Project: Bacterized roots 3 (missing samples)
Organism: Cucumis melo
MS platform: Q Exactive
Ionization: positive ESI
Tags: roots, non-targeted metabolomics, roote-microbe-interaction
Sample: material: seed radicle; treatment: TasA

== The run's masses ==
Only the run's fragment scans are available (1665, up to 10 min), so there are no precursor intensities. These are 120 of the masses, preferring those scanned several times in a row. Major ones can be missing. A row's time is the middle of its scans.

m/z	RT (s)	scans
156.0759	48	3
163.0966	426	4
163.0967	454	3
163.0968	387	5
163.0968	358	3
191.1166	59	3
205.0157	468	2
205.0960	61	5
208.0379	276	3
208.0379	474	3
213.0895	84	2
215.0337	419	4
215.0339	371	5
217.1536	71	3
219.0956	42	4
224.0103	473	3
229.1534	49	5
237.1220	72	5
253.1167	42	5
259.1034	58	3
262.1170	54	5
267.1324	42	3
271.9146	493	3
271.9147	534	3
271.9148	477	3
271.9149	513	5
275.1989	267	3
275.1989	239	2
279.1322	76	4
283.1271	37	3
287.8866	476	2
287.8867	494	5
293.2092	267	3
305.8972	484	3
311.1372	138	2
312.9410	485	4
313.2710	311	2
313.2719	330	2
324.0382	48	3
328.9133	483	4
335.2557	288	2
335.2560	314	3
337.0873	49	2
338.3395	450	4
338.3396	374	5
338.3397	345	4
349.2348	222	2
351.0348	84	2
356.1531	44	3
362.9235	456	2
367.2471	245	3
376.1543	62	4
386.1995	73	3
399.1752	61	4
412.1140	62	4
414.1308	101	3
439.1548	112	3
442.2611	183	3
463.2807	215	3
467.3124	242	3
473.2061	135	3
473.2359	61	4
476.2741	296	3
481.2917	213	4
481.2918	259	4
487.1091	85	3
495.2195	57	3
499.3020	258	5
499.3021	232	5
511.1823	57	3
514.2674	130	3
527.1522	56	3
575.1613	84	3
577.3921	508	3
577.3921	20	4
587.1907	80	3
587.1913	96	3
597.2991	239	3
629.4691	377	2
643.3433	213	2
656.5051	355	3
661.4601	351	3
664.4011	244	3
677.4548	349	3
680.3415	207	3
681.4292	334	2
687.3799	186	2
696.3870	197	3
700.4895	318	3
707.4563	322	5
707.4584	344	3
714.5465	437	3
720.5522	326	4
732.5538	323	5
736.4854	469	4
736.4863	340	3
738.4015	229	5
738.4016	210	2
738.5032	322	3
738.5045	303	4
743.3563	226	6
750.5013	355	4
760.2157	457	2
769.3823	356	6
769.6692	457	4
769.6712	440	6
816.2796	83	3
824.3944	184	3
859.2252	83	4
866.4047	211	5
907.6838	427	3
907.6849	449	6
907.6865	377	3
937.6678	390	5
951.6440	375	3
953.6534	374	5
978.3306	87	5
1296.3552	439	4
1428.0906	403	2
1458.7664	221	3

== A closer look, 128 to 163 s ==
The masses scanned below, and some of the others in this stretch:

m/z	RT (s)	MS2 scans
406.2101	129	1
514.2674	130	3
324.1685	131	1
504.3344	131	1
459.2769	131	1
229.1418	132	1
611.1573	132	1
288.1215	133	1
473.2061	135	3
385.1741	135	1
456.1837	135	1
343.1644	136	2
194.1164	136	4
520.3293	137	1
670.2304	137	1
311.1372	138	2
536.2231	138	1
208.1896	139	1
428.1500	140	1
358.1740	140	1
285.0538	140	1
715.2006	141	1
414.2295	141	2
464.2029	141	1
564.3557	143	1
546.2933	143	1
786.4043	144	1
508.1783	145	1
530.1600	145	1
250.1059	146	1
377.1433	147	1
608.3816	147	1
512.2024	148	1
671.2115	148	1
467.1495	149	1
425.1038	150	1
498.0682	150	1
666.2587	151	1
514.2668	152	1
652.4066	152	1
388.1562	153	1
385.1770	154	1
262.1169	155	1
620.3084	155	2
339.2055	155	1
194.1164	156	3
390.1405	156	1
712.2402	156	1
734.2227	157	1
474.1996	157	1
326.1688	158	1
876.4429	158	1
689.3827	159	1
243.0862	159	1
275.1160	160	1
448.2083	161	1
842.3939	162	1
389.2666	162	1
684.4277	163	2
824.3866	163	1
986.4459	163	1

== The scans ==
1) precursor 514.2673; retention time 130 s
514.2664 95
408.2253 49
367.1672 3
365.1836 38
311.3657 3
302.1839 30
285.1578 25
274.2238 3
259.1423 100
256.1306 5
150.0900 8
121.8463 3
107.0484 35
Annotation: C31H36N3O4+; most likely C31H35N3O4 as [M+H]+. No structure assigned. (p = 0.98).
Fragment ions:
- 514.2664 = precursor
- 408.2253 = C24H30N3O3+
- 365.1836 = C22H25N2O3+
- 302.1839 = C17H24N3O2+
- 285.1578 = C17H21N2O2+
- 259.1423 = C15H19N2O2+
- 256.1306 = C16H18NO2+
- 150.0900 = C9H12NO+
- 107.0484 = C7H7O+

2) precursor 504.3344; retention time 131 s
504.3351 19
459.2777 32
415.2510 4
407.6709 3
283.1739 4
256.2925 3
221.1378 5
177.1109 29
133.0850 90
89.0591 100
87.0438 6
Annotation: Tentatively CCOCCOCCOCCOCCOCCOCCOCCOCCOCCOCCO (C22H46O11, [M+NH4]+). (p = 0.64). Class: Organooxygen compounds.
Fragment ions:
- 504.3351 = precursor
- 459.2777 = C20H43O11+ (loss of C2H7N)
- 221.1378 = C10H21O5+
- 177.1109 = C8H17O4+
- 133.0850 = C6H13O3+
- 89.0591 = C4H9O2+
- 87.0438 = C4H7O2+
Structure candidates for C22H46O11 [M+NH4]+, most likely first:
- 64% CCOCCOCCOCCOCCOCCOCCOCCOCCOCCOCCO
- 3% OCCOCCOCCOCCOCCCCOCCOCCOCCOCCOCCO
- 33% other

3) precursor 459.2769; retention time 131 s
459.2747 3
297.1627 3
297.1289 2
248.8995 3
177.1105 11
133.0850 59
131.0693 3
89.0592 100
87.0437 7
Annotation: Best structure, with high confidence: decaethylene glycol, OCCOCCOCCOCCOCCOCCOCCOCCOCCOCCO (C20H42O11, [M+H]+). (p = 0.91). Class: Organooxygen compounds.
Fragment ions:
- 459.2747 = precursor
- 177.1105 = C8H17O4+ (*CCOCCOCCOCCO)
- 133.0850 = C6H13O3+ (*CCOCCOCCO)
- 89.0592 = C4H9O2+ (*CCOCCO)
- 87.0437 = C4H7O2+
Structure candidates for C20H42O11 [M+H]+, most likely first:
- 91% decaethylene glycol, OCCOCCOCCOCCOCCOCCOCCOCCOCCOCCO
- 9% other

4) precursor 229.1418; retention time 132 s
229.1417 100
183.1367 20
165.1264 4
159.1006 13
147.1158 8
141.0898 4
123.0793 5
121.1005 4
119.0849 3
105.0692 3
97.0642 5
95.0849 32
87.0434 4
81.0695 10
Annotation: C12H21O4+; most likely C12H20O4 as [M+H]+. No structure assigned. (p = 0.84).
Fragment ions:
- 229.1417 = precursor
- 183.1367 = C11H19O2+ (loss of CH2O2)
- 165.1264 = C11H17O+ (loss of CH2O2 + H2O)
- 159.1006 = C8H15O3+ (loss of C4H6O)
- 147.1158 = C11H15+
- 141.0898 = C8H13O2+ (loss of C4H8O2)
- 123.0793 = C8H11O+
- 121.1005 = C9H13+
- 119.0849 = C9H11+
- 105.0692 = C8H9+
- 97.0642 = C6H9O+
- 95.0849 = C7H11+
- 87.0434 = C4H7O2+
- 81.0695 = C6H9+

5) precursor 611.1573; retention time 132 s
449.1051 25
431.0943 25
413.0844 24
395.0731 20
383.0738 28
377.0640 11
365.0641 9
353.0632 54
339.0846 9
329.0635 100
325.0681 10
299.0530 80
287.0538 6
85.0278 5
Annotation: Ion formula C27H31O16+; adduct and structure open. (p = 1.00).
Fragment ions:
- 449.1051 = C21H21O11+
- 431.0943 = C21H19O10+
- 413.0844 = C21H17O9+
- 383.0738 = C20H15O8+
- 353.0632 = C19H13O7+
- 339.0846 = C19H15O6+
- 329.0635 = C17H13O7+
- 325.0681 = C18H13O6+
- 299.0530 = C16H11O6+
- 287.0538 = C15H11O6+
- 85.0278 = C4H5O2+

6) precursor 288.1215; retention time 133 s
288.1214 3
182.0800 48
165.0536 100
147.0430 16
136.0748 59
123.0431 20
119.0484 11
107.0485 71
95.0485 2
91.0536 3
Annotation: Ion formula C16H18NO4+; adduct and structure open. (p = 1.00). Class: Carboxylic acids and derivatives.
Fragment ions:
- 288.1214 = precursor
- 182.0800 = C9H12NO3+
- 165.0536 = C9H9O3+
- 147.0430 = C9H7O2+
- 136.0748 = C8H10NO+
- 123.0431 = C7H7O2+
- 119.0484 = C8H7O+
- 107.0485 = C7H7O+

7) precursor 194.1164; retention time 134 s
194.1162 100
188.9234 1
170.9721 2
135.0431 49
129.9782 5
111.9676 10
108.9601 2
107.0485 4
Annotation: Ion formula C11H16NO2+; adduct and structure open. (p = 1.00).
Fragment ions:
- 194.1162 = precursor
- 135.0431 = C8H7O2+ (loss of C3H9N)
- 107.0485 = C7H7O+ (loss of C4H9NO)
Structure candidates for C11H16NO2 [M]+, most likely first:
- 37% (4-carboxyphenyl)methyl-trimethylazanium, C[N+](C)(C)Cc1ccc(C(=O)O)cc1
- 63% other

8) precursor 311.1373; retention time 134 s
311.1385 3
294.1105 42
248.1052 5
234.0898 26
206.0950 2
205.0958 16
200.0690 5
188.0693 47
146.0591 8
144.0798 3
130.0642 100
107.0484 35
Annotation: Tentatively O=C(O)C(Cc1c[nH]c2ccccc12)NCc1ccc(O)cc1 or a related isomer (C18H18N2O3, [M+H]+). (p = 0.52).
Fragment ions:
- 311.1385 = precursor
- 294.1105 = C18H16NO3+ (loss of NH3)
- 248.1052 = C17H14NO+ (loss of CH5NO2)
- 234.0898 = C16H12NO+ (loss of C2H7NO2)
- 205.0958 = C11H13N2O2+
- 200.0690 = C12H10NO2+
- 188.0693 = C11H10NO2+
- 146.0591 = C9H8NO+
- 130.0642 = C9H8N+
- 107.0484 = C7H7O+
Structure candidates for C18H18N2O3 [M+H]+, most likely first:
- 31% O=C(O)C(Cc1c[nH]c2ccccc12)NCc1ccc(O)cc1
- 69% other

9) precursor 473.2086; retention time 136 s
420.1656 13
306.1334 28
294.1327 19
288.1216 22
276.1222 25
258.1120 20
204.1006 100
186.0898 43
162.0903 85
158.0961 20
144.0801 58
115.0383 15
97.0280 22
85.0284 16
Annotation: C21H33N2O10+; most likely C21H29NO10 as [M+NH4]+. No structure assigned. (p = 0.97).
Fragment ions:
- 306.1334 = C19H18N2O2+•
- 294.1327 = C15H20NO5+
- 276.1222 = C15H18NO4+
- 258.1120 = C15H16NO3+
- 204.1006 = C12H14NO2+
- 186.0898 = C12H12NO+
- 162.0903 = C10H12NO+
- 158.0961 = C11H12N+
- 144.0801 = C10H10N+
- 115.0383 = C5H7O3+
- 97.0280 = C5H5O2+
- 85.0284 = C4H5O2+

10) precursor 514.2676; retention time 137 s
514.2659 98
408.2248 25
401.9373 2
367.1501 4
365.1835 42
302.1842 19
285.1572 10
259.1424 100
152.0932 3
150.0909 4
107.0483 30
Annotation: C31H36N3O4+; most likely C31H35N3O4 as [M+H]+. No structure assigned. (p = 0.98).
Fragment ions:
- 514.2659 = precursor
- 408.2248 = C24H30N3O3+
- 365.1835 = C22H25N2O3+
- 302.1842 = C17H24N3O2+
- 285.1572 = C17H21N2O2+
- 259.1424 = C15H19N2O2+
- 107.0483 = C7H7O+

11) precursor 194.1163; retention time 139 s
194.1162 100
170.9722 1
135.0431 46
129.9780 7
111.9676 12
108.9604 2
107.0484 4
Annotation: Ion formula C11H16NO2+; adduct and structure open. (p = 1.00).
Fragment ions:
- 194.1162 = precursor
- 135.0431 = C8H7O2+ (loss of C3H9N)
- 107.0484 = C7H7O+ (loss of C4H9NO)
Structure candidates for C11H16NO2 [M]+, most likely first:
- 37% (4-carboxyphenyl)methyl-trimethylazanium, C[N+](C)(C)Cc1ccc(C(=O)O)cc1
- 63% other

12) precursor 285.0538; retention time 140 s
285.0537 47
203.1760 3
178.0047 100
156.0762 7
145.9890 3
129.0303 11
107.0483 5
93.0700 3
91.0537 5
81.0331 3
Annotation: Low-mass fragments fit 107.0483 C7H7O+. Candidate ion formulas, none certain: C14H14NaO3S+ 0.10.

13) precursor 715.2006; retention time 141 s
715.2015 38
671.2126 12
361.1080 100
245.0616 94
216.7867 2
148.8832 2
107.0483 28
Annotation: Losses from the precursor: CO2 to 671.2126. Candidate ion formulas, none certain: C29H40NaO19+ 0.58. If right, neutral C29H40O19, [M+Na]+. Assuming C29H40NaO19+: fragment formulas: 671.2126 C28H40NaO17+, 361.1080 C13H22NaO10+, 245.0616 C8H14NaO7+, 107.0483 C7H7O+.

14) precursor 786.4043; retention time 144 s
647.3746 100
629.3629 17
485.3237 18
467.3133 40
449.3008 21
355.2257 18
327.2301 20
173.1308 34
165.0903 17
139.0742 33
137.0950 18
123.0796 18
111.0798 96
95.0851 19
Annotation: Low-mass fragments fit 173.1308 C13H17+, 165.0903 C10H13O2+, 137.0950 C9H13O+, 123.0796 C8H11O+, 111.0798 C7H11O+, 95.0851 C7H11+.

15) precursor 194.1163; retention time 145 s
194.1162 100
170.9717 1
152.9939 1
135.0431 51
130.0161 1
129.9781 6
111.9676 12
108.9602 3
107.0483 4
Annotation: Ion formula C11H16NO2+; adduct and structure open. (p = 1.00).
Fragment ions:
- 194.1162 = precursor
- 135.0431 = C8H7O2+ (loss of C3H9N)
- 107.0483 = C7H7O+ (loss of C4H9NO)
Structure candidates for C11H16NO2 [M]+, most likely first:
- 37% (4-carboxyphenyl)methyl-trimethylazanium, C[N+](C)(C)Cc1ccc(C(=O)O)cc1
- 63% other

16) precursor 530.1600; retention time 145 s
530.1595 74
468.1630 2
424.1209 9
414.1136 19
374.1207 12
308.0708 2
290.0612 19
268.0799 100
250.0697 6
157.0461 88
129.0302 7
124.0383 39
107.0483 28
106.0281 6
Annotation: Ion formula probably C24H29NNaO11+. (p = 0.50).
Fragment ions:
- 530.1595 = precursor
- 424.1209 = C19H22NO10+
- 414.1136 = C19H21NNaO8+
- 374.1207 = C19H20NO7+
- 290.0612 = C12H13NNaO6+
- 268.0799 = C12H14NO6+
- 250.0697 = C12H12NO5+
- 157.0461 = C5H10NaO4+
- 129.0302 = C7H6NaO+
- 124.0383 = C6H6NO2+
- 107.0483 = C7H7O+
- 106.0281 = C6H4NO+

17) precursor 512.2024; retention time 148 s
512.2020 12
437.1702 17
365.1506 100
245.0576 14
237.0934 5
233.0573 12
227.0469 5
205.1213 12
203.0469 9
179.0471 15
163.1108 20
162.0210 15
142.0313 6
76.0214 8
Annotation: C23H34N3O8S+; most likely C23H33N3O8S as [M+H]+. No structure assigned. (p = 0.77). Class: Carboxylic acids and derivatives.
Fragment ions:
- 512.2020 = precursor
- 437.1702 = C21H29N2O6S+ (loss of C2H5NO2)
- 365.1506 = C18H25N2O4S+
- 237.0934 = C13H17O2S+
- 205.1213 = C13H17O2+
- 163.1108 = C11H15O+
- 162.0210 = C5H8NO3S+
- 142.0313 = C6H8NOS+
- 76.0214 = C2H6NS+
Structure candidates for C23H33N3O8S [M+H]+, most likely first:
- 15% CCCC(SCC(NC(=O)CCC(N)C(=O)O)C(=O)NCC(=O)O)C1(C)OC(=O)C2=C1CCC=C2
- 5% CC(C)(C)c1ccc(C(CC(=O)O)SCC(NC(=O)CCC(N)C(=O)O)C(=O)NCC(=O)O)cc1 (in silico)
- 80% other

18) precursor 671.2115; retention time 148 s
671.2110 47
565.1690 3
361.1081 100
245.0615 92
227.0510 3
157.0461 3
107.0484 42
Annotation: C28H40NaO17+; most likely C28H40O17 as [M+Na]+. No structure assigned. (p = 0.99).
Fragment ions:
- 671.2110 = precursor
- 361.1081 = C13H22NaO10+
- 245.0615 = C8H14NaO7+
- 107.0484 = C7H7O+

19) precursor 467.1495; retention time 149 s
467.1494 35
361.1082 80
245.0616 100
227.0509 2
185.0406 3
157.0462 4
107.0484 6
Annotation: C20H28NaO11+; most likely C20H28O11 as [M+Na]+. No structure assigned. (p = 0.93).
Fragment ions:
- 467.1494 = precursor
- 361.1082 = C13H22NaO10+
- 245.0616 = C8H14NaO7+
- 107.0484 = C7H7O+

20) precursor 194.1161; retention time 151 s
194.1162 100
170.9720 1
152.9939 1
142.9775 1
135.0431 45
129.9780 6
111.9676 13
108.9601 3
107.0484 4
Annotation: Ion formula C11H16NO2+; adduct and structure open. (p = 1.00).
Fragment ions:
- 194.1162 = precursor
- 135.0431 = C8H7O2+ (loss of C3H9N)
- 107.0484 = C7H7O+ (loss of C4H9NO)
Structure candidates for C11H16NO2 [M]+, most likely first:
- 37% (4-carboxyphenyl)methyl-trimethylazanium, C[N+](C)(C)Cc1ccc(C(=O)O)cc1
- 63% other

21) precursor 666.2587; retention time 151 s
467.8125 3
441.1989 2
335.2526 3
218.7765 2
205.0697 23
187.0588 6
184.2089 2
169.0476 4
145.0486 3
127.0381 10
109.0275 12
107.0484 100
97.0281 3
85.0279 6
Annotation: Comes out with scan 18, and together they fit one molecule, C28H40O17, as [M+Na]+ there and [M+NH4]+ here. So this ion is probably C28H44NO17+.
Fragment ions:
- 205.0697 = C8H13O6+
- 187.0588 = C8H11O5+
- 127.0381 = C6H7O3+
- 109.0275 = C6H5O2+
- 107.0484 = C7H7O+
- 85.0279 = C4H5O2+

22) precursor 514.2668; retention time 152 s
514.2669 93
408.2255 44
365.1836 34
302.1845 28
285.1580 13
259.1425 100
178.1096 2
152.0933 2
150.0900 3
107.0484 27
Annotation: C31H36N3O4+; most likely C31H35N3O4 as [M+H]+. No structure assigned. (p = 0.98).
Fragment ions:
- 514.2669 = precursor
- 408.2255 = C24H30N3O3+
- 365.1836 = C22H25N2O3+
- 302.1845 = C17H24N3O2+
- 285.1580 = C17H21N2O2+
- 259.1425 = C15H19N2O2+
- 107.0484 = C7H7O+

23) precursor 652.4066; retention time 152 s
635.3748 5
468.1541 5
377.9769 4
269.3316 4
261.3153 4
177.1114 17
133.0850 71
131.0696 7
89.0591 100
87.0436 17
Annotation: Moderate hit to HO-PEG14-OH, OCCOCCOCCOCCOCCOCCOCCOCCOCCOCCOCCOCCOCCOCCO; C28H58O15 as [M+NH4]+. The formula is firmer than the structure.
Fragment ions:
- 177.1114 = C8H17O4+
- 133.0850 = C6H13O3+
- 131.0696 = C6H11O3+
- 89.0591 = C4H9O2+
- 87.0436 = C4H7O2+

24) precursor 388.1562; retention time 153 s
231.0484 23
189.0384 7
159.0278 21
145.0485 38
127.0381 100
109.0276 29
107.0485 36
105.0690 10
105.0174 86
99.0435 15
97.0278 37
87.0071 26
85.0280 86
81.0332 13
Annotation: C17H26NO9+; most likely C17H22O9 as [M+NH4]+. No structure assigned. (p = 0.98).
Fragment ions:
- 231.0484 = C9H11O7+
- 189.0384 = C7H9O6+
- 159.0278 = C6H7O5+
- 145.0485 = C6H9O4+
- 127.0381 = C6H7O3+
- 109.0276 = C6H5O2+
- 107.0485 = C7H7O+
- 105.0690 = C8H9+
- 105.0174 = C3H5O4+
- 99.0435 = C5H7O2+
- 97.0278 = C5H5O2+
- 87.0071 = C3H3O3+
- 85.0280 = C4H5O2+
- 81.0332 = C5H5O+
Structure candidates for C17H22O9 [M+NH4]+, most likely first:
- 15% O=C(O)CC(=O)OCC1OC(OCCc2ccccc2)C(O)C(O)C1O (in silico)
- 85% other

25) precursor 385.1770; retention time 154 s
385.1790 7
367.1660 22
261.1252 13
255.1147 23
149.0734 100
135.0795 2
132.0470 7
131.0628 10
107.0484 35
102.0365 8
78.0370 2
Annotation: C18H29N2O5S+; most likely C18H28N2O5S as [M+H]+. No structure assigned. (p = 0.99).
Fragment ions:
- 385.1790 = precursor
- 367.1660 = C18H27N2O4S+ (loss of H2O)
- 261.1252 = C11H21N2O3S+
- 255.1147 = C12H19N2O2S+
- 149.0734 = C5H13N2OS+
- 132.0470 = C5H10NOS+
- 131.0628 = C5H11N2S+
- 107.0484 = C7H7O+
- 102.0365 = C4H8NS+

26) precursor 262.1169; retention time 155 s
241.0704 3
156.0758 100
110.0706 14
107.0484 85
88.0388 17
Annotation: Ion formula C13H16N3O3+; adduct and structure open. (p = 1.00).
Fragment ions:
- 156.0758 = C6H10N3O2+
- 110.0706 = C5H8N3+
- 107.0484 = C7H7O+
- 88.0388 = C3H6NO2+

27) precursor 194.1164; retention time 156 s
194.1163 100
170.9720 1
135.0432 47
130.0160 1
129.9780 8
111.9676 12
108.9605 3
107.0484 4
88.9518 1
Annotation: Ion formula C11H16NO2+; adduct and structure open. (p = 1.00).
Fragment ions:
- 194.1163 = precursor
- 135.0432 = C8H7O2+ (loss of C3H9N)
- 107.0484 = C7H7O+ (loss of C4H9NO)
Structure candidates for C11H16NO2 [M]+, most likely first:
- 37% (4-carboxyphenyl)methyl-trimethylazanium, C[N+](C)(C)Cc1ccc(C(=O)O)cc1
- 63% other

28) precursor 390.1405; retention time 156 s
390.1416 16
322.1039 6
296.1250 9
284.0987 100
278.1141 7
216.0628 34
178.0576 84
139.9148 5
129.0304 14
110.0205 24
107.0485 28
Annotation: C20H21N3NaO4+; most likely C20H21N3O4 as [M+Na]+. No structure assigned. (p = 0.73).
Fragment ions:
- 390.1416 = precursor
- 284.0987 = C13H15N3NaO3+
- 278.1141 = C16H17NNaO2+
- 178.0576 = C6H9N3NaO2+
- 129.0304 = C7H6NaO+
- 110.0205 = C3H5NNaO2+
- 107.0485 = C7H7O+

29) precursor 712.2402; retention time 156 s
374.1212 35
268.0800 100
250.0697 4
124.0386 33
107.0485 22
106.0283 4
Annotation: Precursor ion composition C32H42NO17+; no structure assigned.
Fragment ions:
- 374.1212 = C19H20NO7+
- 268.0800 = C12H14NO6+
- 107.0485 = C7H7O+

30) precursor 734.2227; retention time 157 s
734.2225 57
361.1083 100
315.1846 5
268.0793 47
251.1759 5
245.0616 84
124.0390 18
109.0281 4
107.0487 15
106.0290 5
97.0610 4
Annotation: Low-mass fragments fit 124.0390 C6H6NO2+, 107.0487 C7H7O+.

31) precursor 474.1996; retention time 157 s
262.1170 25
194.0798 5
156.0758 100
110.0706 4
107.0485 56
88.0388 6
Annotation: C27H28N3O5+; most likely C27H27N3O5 as [M+H]+. No structure assigned. (p = 0.90).
Fragment ions:
- 262.1170 = C13H16N3O3+
- 194.0798 = C10H12NO3+
- 156.0758 = C6H10N3O2+
- 107.0485 = C7H7O+
- 88.0388 = C3H6NO2+

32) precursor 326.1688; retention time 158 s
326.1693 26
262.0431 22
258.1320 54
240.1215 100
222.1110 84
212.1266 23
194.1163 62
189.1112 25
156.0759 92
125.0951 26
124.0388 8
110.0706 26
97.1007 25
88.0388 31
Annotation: C15H24N3O5+; most likely C15H23N3O5 as [M+H]+. No structure assigned. (p = 0.70).
Fragment ions:
- 326.1693 = precursor
- 258.1320 = C12H20NO5+ (loss of C3H4N2)
- 240.1215 = C12H18NO4+ (loss of C3H6N2O)
- 222.1110 = C12H16NO3+
- 212.1266 = C11H18NO3+
- 194.1163 = C11H16NO2+
- 189.1112 = C9H17O4+
- 156.0759 = C6H10N3O2+
- 125.0951 = C8H13O+
- 124.0388 = C6H6NO2+
- 110.0706 = C5H8N3+
- 97.1007 = C7H13+
- 88.0388 = C3H6NO2+

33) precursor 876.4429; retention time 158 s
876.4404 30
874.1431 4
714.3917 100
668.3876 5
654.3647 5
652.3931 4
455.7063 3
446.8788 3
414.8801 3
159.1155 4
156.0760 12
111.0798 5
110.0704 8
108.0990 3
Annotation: Losses from the precursor: C6H10O5 to 714.3917. Low-mass fragments fit 110.0704 C5H8N3+.

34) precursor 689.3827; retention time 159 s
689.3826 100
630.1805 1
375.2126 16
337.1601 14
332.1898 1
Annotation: Ion formula C36H58NaO11+; adduct and structure open. (p = 0.98).
Fragment ions:
- 689.3826 = precursor
- 337.1601 = C16H26NaO6+

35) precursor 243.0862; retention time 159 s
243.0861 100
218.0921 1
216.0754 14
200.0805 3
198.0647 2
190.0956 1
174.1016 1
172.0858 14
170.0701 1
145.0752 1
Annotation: Neutral formula C12H10N4O2 ([M+H]+); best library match lumichrome, SMILES Cc1cc2nc3[nH]c(=O)[nH]c(=O)c3nc2cc1C.
Fragment ions:
- 243.0861 = precursor
- 216.0754 = C11H10N3O2+ (loss of HCN)
- 200.0805 = C11H10N3O+ (loss of HNCO)
- 198.0647 = C11H8N3O+ (loss of CH3NO)
- 172.0858 = C10H10N3+ (loss of C2HNO2)

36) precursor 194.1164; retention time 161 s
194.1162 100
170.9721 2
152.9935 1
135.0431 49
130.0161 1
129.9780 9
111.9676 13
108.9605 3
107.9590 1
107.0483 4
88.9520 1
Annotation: Ion formula C11H16NO2+; adduct and structure open. (p = 1.00).
Fragment ions:
- 194.1162 = precursor
- 135.0431 = C8H7O2+ (loss of C3H9N)
- 107.0483 = C7H7O+ (loss of C4H9NO)
Structure candidates for C11H16NO2 [M]+, most likely first:
- 37% (4-carboxyphenyl)methyl-trimethylazanium, C[N+](C)(C)Cc1ccc(C(=O)O)cc1
- 63% other

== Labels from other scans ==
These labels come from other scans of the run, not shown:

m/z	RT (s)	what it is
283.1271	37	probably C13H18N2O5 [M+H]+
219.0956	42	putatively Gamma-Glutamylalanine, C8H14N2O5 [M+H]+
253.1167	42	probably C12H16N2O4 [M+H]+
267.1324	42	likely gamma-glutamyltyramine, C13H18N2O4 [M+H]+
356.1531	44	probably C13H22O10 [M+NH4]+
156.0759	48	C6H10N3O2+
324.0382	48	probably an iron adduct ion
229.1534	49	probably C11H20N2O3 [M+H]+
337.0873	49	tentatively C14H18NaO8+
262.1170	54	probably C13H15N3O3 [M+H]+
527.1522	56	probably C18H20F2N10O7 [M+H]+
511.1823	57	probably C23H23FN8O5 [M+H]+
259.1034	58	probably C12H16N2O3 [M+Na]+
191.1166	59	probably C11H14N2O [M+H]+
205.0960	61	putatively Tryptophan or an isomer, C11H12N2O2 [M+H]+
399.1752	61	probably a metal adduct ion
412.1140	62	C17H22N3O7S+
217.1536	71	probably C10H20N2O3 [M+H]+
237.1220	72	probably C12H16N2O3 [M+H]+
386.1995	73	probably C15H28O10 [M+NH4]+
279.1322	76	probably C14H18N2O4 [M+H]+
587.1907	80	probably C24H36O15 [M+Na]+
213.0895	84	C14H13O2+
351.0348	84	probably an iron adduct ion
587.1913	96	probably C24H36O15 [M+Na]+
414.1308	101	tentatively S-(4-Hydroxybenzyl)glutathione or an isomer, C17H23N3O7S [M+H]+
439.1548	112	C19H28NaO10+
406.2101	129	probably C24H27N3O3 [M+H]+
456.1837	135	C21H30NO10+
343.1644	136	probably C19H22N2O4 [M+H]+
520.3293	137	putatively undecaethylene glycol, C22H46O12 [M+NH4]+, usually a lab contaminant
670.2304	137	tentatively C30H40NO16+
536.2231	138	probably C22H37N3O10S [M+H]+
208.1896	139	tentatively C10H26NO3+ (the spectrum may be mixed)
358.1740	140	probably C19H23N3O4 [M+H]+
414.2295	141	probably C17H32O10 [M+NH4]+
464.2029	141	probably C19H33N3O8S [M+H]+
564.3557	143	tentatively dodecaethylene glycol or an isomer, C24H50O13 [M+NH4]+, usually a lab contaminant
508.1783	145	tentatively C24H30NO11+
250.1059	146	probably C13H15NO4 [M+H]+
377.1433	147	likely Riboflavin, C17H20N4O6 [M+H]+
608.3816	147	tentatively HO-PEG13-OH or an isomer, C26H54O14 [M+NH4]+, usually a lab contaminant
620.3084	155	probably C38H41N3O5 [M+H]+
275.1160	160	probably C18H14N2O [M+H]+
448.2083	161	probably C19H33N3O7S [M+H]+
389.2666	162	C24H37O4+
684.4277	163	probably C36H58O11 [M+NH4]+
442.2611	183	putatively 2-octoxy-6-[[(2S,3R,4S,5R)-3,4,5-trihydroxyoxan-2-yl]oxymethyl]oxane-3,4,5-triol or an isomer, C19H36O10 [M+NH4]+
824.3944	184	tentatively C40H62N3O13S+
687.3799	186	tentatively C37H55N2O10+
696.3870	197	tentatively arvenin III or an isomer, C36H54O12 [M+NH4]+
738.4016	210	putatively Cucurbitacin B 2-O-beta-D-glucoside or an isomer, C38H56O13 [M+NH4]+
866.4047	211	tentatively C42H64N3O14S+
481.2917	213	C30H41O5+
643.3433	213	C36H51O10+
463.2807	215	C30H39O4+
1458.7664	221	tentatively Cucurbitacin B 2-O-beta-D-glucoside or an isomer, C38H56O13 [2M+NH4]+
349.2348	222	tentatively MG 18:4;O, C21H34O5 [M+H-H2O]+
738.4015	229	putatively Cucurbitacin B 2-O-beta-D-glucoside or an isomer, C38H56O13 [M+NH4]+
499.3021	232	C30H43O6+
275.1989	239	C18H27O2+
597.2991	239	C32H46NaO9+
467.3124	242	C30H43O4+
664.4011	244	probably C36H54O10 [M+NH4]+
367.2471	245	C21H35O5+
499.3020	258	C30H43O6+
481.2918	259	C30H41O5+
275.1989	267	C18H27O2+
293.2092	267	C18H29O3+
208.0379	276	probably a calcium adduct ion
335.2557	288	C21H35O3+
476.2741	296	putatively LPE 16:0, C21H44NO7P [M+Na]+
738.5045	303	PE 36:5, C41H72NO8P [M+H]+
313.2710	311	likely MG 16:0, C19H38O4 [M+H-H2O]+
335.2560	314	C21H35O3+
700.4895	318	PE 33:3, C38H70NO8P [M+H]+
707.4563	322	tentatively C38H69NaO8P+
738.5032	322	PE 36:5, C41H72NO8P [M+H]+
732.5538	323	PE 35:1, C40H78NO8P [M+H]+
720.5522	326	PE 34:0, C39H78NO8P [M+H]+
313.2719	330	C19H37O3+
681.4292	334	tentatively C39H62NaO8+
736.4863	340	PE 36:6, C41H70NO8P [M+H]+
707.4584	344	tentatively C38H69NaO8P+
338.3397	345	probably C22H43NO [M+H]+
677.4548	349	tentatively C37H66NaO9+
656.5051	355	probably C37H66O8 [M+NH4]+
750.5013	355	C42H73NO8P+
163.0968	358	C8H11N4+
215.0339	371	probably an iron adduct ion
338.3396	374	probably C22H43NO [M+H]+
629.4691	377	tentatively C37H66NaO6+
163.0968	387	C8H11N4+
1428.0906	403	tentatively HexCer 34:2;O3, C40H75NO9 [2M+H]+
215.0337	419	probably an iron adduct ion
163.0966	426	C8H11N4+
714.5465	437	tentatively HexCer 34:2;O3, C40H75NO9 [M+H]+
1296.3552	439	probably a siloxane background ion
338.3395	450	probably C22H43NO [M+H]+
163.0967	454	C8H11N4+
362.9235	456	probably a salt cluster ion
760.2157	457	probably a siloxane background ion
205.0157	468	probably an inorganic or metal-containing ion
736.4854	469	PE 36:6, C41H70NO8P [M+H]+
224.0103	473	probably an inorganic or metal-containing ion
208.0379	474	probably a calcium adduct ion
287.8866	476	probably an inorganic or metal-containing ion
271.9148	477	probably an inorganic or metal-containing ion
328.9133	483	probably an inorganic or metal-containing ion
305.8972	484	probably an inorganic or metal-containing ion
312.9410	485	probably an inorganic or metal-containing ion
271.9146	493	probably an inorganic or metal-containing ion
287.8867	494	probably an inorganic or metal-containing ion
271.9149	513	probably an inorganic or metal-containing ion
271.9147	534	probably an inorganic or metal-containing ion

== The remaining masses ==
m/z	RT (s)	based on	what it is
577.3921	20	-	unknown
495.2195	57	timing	probably [2M+Na]+ of the molecule that gives 259.1034 (C12H16N2O3)
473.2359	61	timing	probably [2M+H]+ of the molecule that gives 259.1034 (C12H16N2O3)
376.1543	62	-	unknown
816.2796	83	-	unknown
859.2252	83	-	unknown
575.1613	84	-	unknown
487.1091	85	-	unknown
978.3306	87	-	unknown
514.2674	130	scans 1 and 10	probably C31H35N3O4 [M+H]+
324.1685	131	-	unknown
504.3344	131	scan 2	tentatively CCOCCOCCOCCOCCOCCOCCOCCOCCOCCOCCO, C22H46O11 [M+NH4]+, usually a lab contaminant
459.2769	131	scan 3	decaethylene glycol, C20H42O11 [M+H]+, usually a lab contaminant
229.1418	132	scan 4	probably C12H20O4 [M+H]+
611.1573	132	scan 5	C27H31O16+
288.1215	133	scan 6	C16H18NO4+
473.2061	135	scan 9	probably C21H29NO10 [M+NH4]+
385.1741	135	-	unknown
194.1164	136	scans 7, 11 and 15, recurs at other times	C11H16NO2+ (perhaps background, or a peak's tail)
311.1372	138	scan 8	tentatively O=C(O)C(Cc1c[nH]c2ccccc12)NCc1ccc(O)cc1 or an isomer, C18H18N2O3 [M+H]+
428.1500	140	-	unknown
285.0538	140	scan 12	unknown
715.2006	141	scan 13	unknown
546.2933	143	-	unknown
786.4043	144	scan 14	unknown
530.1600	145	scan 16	tentatively C24H29NNaO11+
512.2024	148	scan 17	probably C23H33N3O8S [M+H]+
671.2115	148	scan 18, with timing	probably [M+Na]+ of the molecule that gives 666.2587 (C28H40O17)
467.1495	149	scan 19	probably C20H28O11 [M+Na]+
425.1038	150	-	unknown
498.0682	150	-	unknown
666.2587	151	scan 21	probably C28H40O17 [M+NH4]+
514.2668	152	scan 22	probably C31H35N3O4 [M+H]+
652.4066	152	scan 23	tentatively HO-PEG14-OH or an isomer, C28H58O15 [M+NH4]+, usually a lab contaminant
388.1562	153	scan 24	probably C17H22O9 [M+NH4]+
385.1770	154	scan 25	probably C18H28N2O5S [M+H]+
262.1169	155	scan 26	C13H16N3O3+
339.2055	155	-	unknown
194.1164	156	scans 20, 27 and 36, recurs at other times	C11H16NO2+ (perhaps background, or a peak's tail)
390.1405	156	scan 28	probably C20H21N3O4 [M+Na]+
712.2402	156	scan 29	C32H42NO17+
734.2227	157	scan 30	unknown
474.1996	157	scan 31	probably C27H27N3O5 [M+H]+
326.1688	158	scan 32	probably C15H23N3O5 [M+H]+
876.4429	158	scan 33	unknown
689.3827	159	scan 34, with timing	probably [M+Na]+ of the molecule that gives 684.4277 (C36H58O11)
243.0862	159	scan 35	putatively lumichrome, C12H10N4O2 [M+H]+
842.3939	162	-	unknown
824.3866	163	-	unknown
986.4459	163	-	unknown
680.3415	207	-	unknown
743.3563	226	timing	probably [M+Na]+ of the molecule that gives 738.4015 (putatively Cucurbitacin B 2-O-beta-D-glucoside or an isomer)
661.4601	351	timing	probably [M+Na]+ of the molecule that gives 656.5051 (C37H66O8)
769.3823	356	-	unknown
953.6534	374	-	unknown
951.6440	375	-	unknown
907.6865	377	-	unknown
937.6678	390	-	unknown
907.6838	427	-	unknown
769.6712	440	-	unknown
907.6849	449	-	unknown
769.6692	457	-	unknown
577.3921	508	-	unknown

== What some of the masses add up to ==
- At 58 s, 3 masses probably come from one molecule, C12H16N2O3: 259.1034 [M+Na]+, 473.2359 [2M+H]+ and 495.2195 [2M+Na]+.
- At 151 s, 2 masses probably come from one molecule, C28H40O17: 666.2587 [M+NH4]+ and 671.2115 [M+Na]+.
- At 163 s, 2 masses probably come from one molecule, C36H58O11: 684.4277 [M+NH4]+ and 689.3827 [M+Na]+.
- At 229 s, 2 masses probably come from one molecule, putatively Cucurbitacin B 2-O-beta-D-glucoside or an isomer (C38H56O13): 738.4015 [M+NH4]+ and 743.3563 [M+Na]+.
- At 355 s, 2 masses probably come from one molecule, C37H66O8: 656.5051 [M+NH4]+ and 661.4601 [M+Na]+.